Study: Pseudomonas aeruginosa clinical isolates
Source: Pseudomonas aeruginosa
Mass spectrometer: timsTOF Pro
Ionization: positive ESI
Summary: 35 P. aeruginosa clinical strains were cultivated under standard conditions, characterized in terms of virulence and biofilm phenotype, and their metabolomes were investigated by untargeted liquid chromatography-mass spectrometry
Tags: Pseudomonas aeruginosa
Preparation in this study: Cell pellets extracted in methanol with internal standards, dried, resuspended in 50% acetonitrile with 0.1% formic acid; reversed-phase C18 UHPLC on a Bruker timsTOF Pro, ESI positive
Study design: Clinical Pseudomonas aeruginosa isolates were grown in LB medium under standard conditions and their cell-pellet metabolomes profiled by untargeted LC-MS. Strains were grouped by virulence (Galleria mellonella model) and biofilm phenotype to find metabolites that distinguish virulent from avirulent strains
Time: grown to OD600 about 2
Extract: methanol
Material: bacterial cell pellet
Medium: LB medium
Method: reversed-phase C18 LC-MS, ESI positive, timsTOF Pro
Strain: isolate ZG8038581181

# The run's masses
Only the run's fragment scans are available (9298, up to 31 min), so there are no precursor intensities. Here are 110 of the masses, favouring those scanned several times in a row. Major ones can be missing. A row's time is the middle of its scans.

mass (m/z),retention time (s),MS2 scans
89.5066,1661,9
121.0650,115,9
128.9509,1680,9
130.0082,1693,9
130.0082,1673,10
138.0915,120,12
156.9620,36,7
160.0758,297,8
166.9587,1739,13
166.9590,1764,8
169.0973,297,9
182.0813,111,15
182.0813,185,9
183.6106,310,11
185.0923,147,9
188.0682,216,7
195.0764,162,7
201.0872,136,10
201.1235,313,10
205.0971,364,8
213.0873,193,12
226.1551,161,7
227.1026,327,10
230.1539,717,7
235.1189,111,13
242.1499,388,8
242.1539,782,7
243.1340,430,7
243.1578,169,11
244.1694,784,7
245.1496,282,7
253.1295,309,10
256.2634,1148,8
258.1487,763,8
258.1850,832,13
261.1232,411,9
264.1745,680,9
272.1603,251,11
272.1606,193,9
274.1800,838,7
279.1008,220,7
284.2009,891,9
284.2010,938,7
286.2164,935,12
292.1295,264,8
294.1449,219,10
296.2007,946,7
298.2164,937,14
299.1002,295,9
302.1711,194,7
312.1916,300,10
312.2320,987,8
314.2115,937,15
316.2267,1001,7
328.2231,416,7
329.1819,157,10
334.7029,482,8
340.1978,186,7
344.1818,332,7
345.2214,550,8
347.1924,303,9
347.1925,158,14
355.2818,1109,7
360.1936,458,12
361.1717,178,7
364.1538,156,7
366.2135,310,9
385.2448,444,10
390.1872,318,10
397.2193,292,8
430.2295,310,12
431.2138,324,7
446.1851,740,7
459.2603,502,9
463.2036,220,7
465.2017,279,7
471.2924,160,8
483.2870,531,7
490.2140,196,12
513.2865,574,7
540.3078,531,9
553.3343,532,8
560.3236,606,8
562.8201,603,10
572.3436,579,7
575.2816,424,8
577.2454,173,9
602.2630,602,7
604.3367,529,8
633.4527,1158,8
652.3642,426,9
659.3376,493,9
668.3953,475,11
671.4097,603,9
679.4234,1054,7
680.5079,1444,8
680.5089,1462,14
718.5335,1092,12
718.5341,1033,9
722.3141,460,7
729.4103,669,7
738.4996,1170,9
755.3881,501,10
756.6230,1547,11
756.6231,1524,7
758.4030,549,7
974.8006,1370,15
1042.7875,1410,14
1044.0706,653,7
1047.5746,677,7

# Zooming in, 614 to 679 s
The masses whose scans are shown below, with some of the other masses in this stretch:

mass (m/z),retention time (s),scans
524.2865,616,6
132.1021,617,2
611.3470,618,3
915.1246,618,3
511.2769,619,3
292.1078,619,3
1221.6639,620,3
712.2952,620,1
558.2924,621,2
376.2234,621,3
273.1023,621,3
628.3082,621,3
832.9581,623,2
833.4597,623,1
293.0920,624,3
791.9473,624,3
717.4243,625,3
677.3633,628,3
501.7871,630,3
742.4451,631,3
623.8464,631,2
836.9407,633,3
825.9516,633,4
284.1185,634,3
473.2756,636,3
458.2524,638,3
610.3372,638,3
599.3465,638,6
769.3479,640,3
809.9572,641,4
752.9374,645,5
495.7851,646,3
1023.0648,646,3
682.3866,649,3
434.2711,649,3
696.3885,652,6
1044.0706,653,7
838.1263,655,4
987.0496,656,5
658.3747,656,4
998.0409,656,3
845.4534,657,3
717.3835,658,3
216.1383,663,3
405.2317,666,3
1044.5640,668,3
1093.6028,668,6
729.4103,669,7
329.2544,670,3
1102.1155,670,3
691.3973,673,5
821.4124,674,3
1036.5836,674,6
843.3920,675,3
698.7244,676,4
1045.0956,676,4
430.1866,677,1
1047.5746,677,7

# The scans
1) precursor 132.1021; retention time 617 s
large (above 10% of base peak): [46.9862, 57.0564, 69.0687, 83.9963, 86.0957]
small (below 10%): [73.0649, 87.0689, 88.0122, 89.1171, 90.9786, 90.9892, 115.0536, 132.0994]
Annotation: Ion C6H14NO2+, likely [M+H]+ of C6H13NO2; structure open. Likely class: Carboxylic acids and derivatives. A better scan would help confirm this.
Peaks: 86.0957: C5H12N+ (CH2O2 lost) | 73.0649: C4H9O+ (C2H5NO lost)

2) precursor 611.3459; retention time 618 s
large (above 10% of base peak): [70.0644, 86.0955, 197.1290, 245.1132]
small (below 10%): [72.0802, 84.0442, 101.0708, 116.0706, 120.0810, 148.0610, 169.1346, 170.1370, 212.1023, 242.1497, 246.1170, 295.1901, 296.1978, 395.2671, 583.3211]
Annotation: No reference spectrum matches. No confident formula. Small ions: 120.0810 C8H10N+, 116.0706 C5H10NO2+, 101.0708 C4H9N2O+, 84.0442 C4H6NO+, 72.0802 C4H10N+.

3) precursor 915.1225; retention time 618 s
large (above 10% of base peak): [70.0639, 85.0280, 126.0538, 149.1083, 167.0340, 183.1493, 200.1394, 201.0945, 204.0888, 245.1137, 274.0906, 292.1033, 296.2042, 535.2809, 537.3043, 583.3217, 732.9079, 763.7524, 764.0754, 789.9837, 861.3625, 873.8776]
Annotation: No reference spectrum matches. No confident formula. Small ions: 85.0280 C4H5O2+.

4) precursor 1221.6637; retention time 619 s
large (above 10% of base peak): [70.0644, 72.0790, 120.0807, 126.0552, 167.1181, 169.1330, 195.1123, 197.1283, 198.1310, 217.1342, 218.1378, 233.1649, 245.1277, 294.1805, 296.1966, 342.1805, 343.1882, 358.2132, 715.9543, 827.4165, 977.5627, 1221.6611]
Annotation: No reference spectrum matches. No confident formula. Small ions: 167.1181 C9H15N2O+, 126.0552 C6H8NO2+, 120.0807 C8H10N+.

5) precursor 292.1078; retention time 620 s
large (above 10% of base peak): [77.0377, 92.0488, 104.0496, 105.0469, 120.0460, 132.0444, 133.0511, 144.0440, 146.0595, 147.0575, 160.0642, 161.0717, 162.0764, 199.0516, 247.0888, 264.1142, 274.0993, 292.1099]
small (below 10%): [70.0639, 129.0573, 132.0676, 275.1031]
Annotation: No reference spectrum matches. No confident formula. Mass differences fit CO to 264.1142. Small ions: 133.0511 C6H5N4+, 104.0496 C7H6N+.

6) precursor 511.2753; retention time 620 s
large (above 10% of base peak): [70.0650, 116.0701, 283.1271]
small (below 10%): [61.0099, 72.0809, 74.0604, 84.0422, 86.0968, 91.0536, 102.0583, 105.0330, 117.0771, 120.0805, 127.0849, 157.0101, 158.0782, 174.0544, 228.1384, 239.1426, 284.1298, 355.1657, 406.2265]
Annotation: Ion C24H39N4O8+, likely [M+H]+ of C24H38N4O8; structure open. A better scan would help confirm this.
Peaks: 228.1384: C15H18NO+ | 174.0544: C10H8NO2+ | 116.0701: C5H10NO2+ | 91.0536: C7H7+ | 86.0968: C5H12N+ | 72.0809: C4H10N+ | 70.0650: C4H8N+

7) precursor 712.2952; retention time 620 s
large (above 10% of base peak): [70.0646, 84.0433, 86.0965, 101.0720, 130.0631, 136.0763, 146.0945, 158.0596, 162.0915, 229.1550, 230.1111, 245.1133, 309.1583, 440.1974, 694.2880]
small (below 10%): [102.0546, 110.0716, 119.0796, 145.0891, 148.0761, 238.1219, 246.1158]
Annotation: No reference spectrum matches. No confident formula. Small ions: 136.0763 C8H10NO+, 110.0716 C5H8N3+, 102.0546 C4H8NO2+, 86.0965 C5H12N+, 70.0646 C4H8N+.

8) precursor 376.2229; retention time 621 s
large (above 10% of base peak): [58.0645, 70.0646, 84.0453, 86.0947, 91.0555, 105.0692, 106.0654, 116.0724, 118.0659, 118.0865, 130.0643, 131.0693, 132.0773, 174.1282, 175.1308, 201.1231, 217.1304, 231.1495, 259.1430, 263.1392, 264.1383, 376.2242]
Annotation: Best ion formula, uncertain: C20H30N3O4+. Likely class: Carboxylic acids and derivatives. A better scan would help confirm this.
Peaks: 376.2242: C20H30N3O4+ precursor | 264.1383: C18H18NO+ | 263.1392: C14H19N2O3+ (C6H11NO lost) | 231.1495: C14H19N2O+ (C6H11NO3 lost) | 201.1231: C9H17N2O3+ (C11H13NO lost) | 174.1282: C12H16N+ | 132.0773: C4H10N3O2+ | 130.0643: C9H8N+ | 118.0865: C5H12NO2+ | 118.0659: C8H8N+ | 106.0654: C7H8N+ | 105.0692: C8H9+ | 84.0453: C4H6NO+ | 70.0646: C4H8N+ | 58.0645: C3H8N+

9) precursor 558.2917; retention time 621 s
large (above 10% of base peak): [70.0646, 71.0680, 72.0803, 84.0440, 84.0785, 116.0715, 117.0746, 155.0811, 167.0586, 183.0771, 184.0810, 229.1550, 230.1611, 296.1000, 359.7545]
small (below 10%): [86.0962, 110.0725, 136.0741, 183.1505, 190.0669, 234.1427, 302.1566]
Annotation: Ion C28H40N5O7+, likely [M+H]+ of C28H39N5O7; structure open. A better scan would help confirm this.
Peaks: 296.1000: C11H14N5O5+ | 229.1550: C11H21N2O3+ | 183.0771: C8H11N2O3+ | 167.0586: C8H9NO3+• | 155.0811: C7H11N2O2+ | 116.0715: C5H10NO2+ | 86.0962: C5H12N+ | 84.0440: C4H6NO+ | 72.0803: C4H10N+ | 70.0646: C4H8N+

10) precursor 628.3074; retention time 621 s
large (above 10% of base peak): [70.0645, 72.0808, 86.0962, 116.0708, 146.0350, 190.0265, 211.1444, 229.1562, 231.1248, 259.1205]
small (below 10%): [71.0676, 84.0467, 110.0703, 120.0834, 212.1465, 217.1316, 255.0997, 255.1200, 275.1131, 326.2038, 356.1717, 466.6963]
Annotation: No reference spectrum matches. No confident formula. Small ions: 116.0708 C5H10NO2+, 86.0962 C5H12N+, 72.0808 C4H10N+, 70.0645 C4H8N+.

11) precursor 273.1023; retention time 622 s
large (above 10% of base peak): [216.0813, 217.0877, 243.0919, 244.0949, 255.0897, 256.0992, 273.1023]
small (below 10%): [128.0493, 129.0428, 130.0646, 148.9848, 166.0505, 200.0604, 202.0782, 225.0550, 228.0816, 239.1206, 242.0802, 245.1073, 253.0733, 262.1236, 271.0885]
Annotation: Ion C18H13N2O+, likely [M+H]+ of C18H12N2O; structure open.

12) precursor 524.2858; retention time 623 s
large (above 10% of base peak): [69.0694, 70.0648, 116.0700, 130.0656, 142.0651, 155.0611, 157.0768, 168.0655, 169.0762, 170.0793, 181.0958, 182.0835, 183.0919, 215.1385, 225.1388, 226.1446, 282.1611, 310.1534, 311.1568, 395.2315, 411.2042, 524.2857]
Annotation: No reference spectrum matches. No confident formula. Small ions: 168.0655 C8H10NO3+, 157.0768 C10H9N2+, 155.0611 C10H7N2+, 142.0651 C10H8N+, 130.0656 C9H8N+, 116.0700 C5H10NO2+, 70.0648 C4H8N+, 69.0694 C5H9+.

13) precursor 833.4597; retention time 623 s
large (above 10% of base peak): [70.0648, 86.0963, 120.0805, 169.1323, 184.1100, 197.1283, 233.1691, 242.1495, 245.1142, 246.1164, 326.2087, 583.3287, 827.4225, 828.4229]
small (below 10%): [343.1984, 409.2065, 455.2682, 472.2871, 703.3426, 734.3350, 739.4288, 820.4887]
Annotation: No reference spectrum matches. No confident formula. Small ions: 120.0805 C8H10N+, 86.0963 C5H12N+, 70.0648 C4H8N+.

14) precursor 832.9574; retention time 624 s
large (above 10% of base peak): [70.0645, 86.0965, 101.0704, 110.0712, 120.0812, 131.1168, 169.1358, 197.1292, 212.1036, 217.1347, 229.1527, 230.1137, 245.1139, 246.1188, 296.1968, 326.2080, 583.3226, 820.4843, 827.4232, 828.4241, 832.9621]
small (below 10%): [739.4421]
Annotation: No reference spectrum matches. No confident formula. Small ions: 120.0812 C8H10N+, 110.0712 C5H8N3+, 101.0704 C4H9N2O+, 86.0965 C5H12N+, 70.0645 C4H8N+.

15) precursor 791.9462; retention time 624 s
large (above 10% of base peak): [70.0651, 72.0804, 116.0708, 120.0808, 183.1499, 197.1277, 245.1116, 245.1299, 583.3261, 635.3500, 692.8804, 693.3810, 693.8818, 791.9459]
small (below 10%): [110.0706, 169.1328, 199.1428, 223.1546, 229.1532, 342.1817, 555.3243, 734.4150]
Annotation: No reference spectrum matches. No confident formula. Small ions: 120.0808 C8H10N+, 116.0708 C5H10NO2+, 72.0804 C4H10N+, 70.0651 C4H8N+.

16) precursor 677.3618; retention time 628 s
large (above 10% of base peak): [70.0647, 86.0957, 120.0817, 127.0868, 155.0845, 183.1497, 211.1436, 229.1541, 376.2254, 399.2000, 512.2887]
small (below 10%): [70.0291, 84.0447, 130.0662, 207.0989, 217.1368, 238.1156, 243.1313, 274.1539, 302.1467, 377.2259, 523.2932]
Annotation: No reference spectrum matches. No confident formula. Small ions: 127.0868 C6H11N2O+, 84.0447 C4H6NO+, 70.0647 C4H8N+, 70.0291 C3H4NO+.

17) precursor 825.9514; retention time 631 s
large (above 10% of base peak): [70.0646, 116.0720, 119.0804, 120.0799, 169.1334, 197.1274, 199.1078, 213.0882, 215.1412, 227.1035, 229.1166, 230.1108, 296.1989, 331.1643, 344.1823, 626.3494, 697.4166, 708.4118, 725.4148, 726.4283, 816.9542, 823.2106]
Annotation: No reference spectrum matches. No confident formula. Small ions: 70.0646 C4H8N+.

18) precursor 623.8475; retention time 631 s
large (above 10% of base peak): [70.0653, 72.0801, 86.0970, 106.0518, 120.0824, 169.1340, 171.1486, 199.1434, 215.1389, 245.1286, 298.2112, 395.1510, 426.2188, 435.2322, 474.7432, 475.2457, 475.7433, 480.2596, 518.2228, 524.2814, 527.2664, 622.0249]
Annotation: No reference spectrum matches. No confident formula. Small ions: 169.1340 C9H17N2O+, 86.0970 C5H12N+, 72.0801 C4H10N+, 70.0653 C4H8N+.

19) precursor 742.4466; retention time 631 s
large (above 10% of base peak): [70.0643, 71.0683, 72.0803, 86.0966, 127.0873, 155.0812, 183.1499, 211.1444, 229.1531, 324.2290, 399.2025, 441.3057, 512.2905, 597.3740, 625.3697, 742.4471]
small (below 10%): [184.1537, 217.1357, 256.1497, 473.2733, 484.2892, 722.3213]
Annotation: Tentatively CCC(C)C(NC(=O)C(NC(=O)C1CCCN1C(=O)C(Cc1ccccc1)NC(=O)C1CCCN1C(=O)CN)C(C)CC)C(=O)NC(C(=O)O)C(C)C or a related isomer (C38H59N7O8, [M+H]+). A better scan would help confirm this.
Candidates for C38H59N7O8 [M+H]+, with the chance of each: CCC(C)C(NC(=O)C(NC(=O)C1CCCN1C(=O)C(Cc1ccccc1)NC(=O)C1CCCN1C(=O)CN)C(C)CC)C(=O)NC(C(=O)O)C(C)C (35%) | CCC(C)C(NC(=O)C1CCCN1C(=O)C(Cc1ccccc1)NC(=O)C1CCCN1C(=O)CN)C(=O)NC(CC(C)C)C(=O)NC(C(=O)O)C(C)C (9%) | something else (56%)
Peaks: 742.4471: C38H60N7O8+ precursor | 625.3697: C33H49N6O6+ (C5H11NO2 lost) | 512.2905: C29H40N2O6+• | 473.2733: C20H37N6O7+ | 324.2290: C17H30N3O3+ | 256.1497: C8H22N3O6+ | 211.1444: C11H19N2O2+ | 183.1499: C10H19N2O+ | 155.0812: C7H11N2O2+ | 127.0873: C6H11N2O+ | 86.0966: C5H12N+ | 72.0803: C4H10N+ | 70.0643: C4H8N+

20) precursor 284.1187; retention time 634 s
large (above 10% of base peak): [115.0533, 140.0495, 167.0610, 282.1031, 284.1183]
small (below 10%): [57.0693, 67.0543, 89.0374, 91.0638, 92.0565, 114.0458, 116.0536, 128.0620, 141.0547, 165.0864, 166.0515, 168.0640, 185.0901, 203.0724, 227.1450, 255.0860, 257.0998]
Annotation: Ion C19H14N3+, likely [M+H]+ of C19H13N3; structure open. A better scan would help confirm this.
Candidates for C19H13N3 [M+H]+, with the chance of each: Eudistomin U, c1ccc2c(-c3nccc4c3[nH]c3ccccc34)c[nH]c2c1 (24%) | Marinoquinoline E, c1ccc2c(c1)nc(-c1c[nH]c3ccccc13)c1[nH]ccc12 (8%) | 1-(2H-indol-3-yl)-9H-pyrido[3,4-b]indole, c1ccc2c(c1)=NCC=2c1nccc2c1[nH]c1ccccc12 (4%) | something else (64%)
Peaks: 284.1183: C19H14N3+ precursor | 167.0610: C11H7N2+ (C8H7N lost) | 140.0495: C10H6N+ (C9H8N2 lost) | 67.0543: C5H7+

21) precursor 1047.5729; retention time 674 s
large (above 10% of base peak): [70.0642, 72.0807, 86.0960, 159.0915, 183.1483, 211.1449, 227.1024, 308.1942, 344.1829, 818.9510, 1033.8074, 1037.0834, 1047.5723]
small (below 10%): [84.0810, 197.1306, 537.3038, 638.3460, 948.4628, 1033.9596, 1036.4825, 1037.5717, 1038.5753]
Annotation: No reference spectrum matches. No confident formula. Small ions: 159.0915 C10H11N2+, 86.0960 C5H12N+, 84.0810 C5H10N+, 72.0807 C4H10N+.

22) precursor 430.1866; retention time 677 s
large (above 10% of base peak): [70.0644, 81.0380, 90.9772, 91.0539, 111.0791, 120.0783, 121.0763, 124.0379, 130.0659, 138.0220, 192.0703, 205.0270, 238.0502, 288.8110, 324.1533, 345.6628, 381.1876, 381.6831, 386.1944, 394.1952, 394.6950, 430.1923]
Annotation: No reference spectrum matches. No confident formula. Small ions: 130.0659 C9H8N+, 121.0763 C7H9N2+, 91.0539 C7H7+.

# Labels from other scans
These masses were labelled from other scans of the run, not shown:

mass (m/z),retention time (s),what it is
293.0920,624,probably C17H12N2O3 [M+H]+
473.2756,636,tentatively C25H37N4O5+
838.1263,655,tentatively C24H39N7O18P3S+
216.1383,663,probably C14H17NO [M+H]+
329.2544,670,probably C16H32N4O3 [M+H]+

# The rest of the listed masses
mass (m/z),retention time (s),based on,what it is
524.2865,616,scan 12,unassigned
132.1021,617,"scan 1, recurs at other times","probably C6H13NO2 [M+H]+ (perhaps background, or a peak's tail)"
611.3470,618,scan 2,unassigned
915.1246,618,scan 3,unassigned
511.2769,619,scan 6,probably C24H38N4O8 [M+H]+
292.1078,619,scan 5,unassigned
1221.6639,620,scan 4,unassigned
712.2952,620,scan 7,unassigned
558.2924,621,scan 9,probably C28H39N5O7 [M+H]+
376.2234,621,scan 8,tentatively C20H30N3O4+
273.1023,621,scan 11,probably C18H12N2O [M+H]+
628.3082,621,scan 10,unassigned
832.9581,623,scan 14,unassigned
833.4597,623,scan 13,unassigned
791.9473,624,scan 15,unassigned
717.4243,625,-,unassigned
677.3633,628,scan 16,unassigned
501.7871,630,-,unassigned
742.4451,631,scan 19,"tentatively CCC(C)C(NC(=O)C(NC(=O)C1CCCN1C(=O)C(Cc1ccccc1)NC(=O)C1CCCN1C(=O)CN)C(C)CC)C(=O)NC(C(=O)O)C(C)C or an isomer, C38H59N7O8 [M+H]+"
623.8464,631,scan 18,unassigned
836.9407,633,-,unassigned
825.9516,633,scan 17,unassigned
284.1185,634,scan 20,probably C19H13N3 [M+H]+
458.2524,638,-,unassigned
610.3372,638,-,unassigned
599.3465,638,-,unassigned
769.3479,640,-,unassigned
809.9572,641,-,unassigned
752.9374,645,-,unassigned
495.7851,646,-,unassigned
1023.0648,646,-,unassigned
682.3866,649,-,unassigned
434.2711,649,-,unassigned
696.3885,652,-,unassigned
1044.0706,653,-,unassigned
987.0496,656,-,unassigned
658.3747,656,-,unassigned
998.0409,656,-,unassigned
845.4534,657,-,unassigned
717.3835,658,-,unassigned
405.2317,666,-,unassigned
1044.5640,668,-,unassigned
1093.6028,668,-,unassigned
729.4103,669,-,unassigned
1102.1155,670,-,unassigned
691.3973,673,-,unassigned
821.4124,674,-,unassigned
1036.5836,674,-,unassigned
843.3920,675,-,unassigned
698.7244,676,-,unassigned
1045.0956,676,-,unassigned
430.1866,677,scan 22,unassigned
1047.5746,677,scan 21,unassigned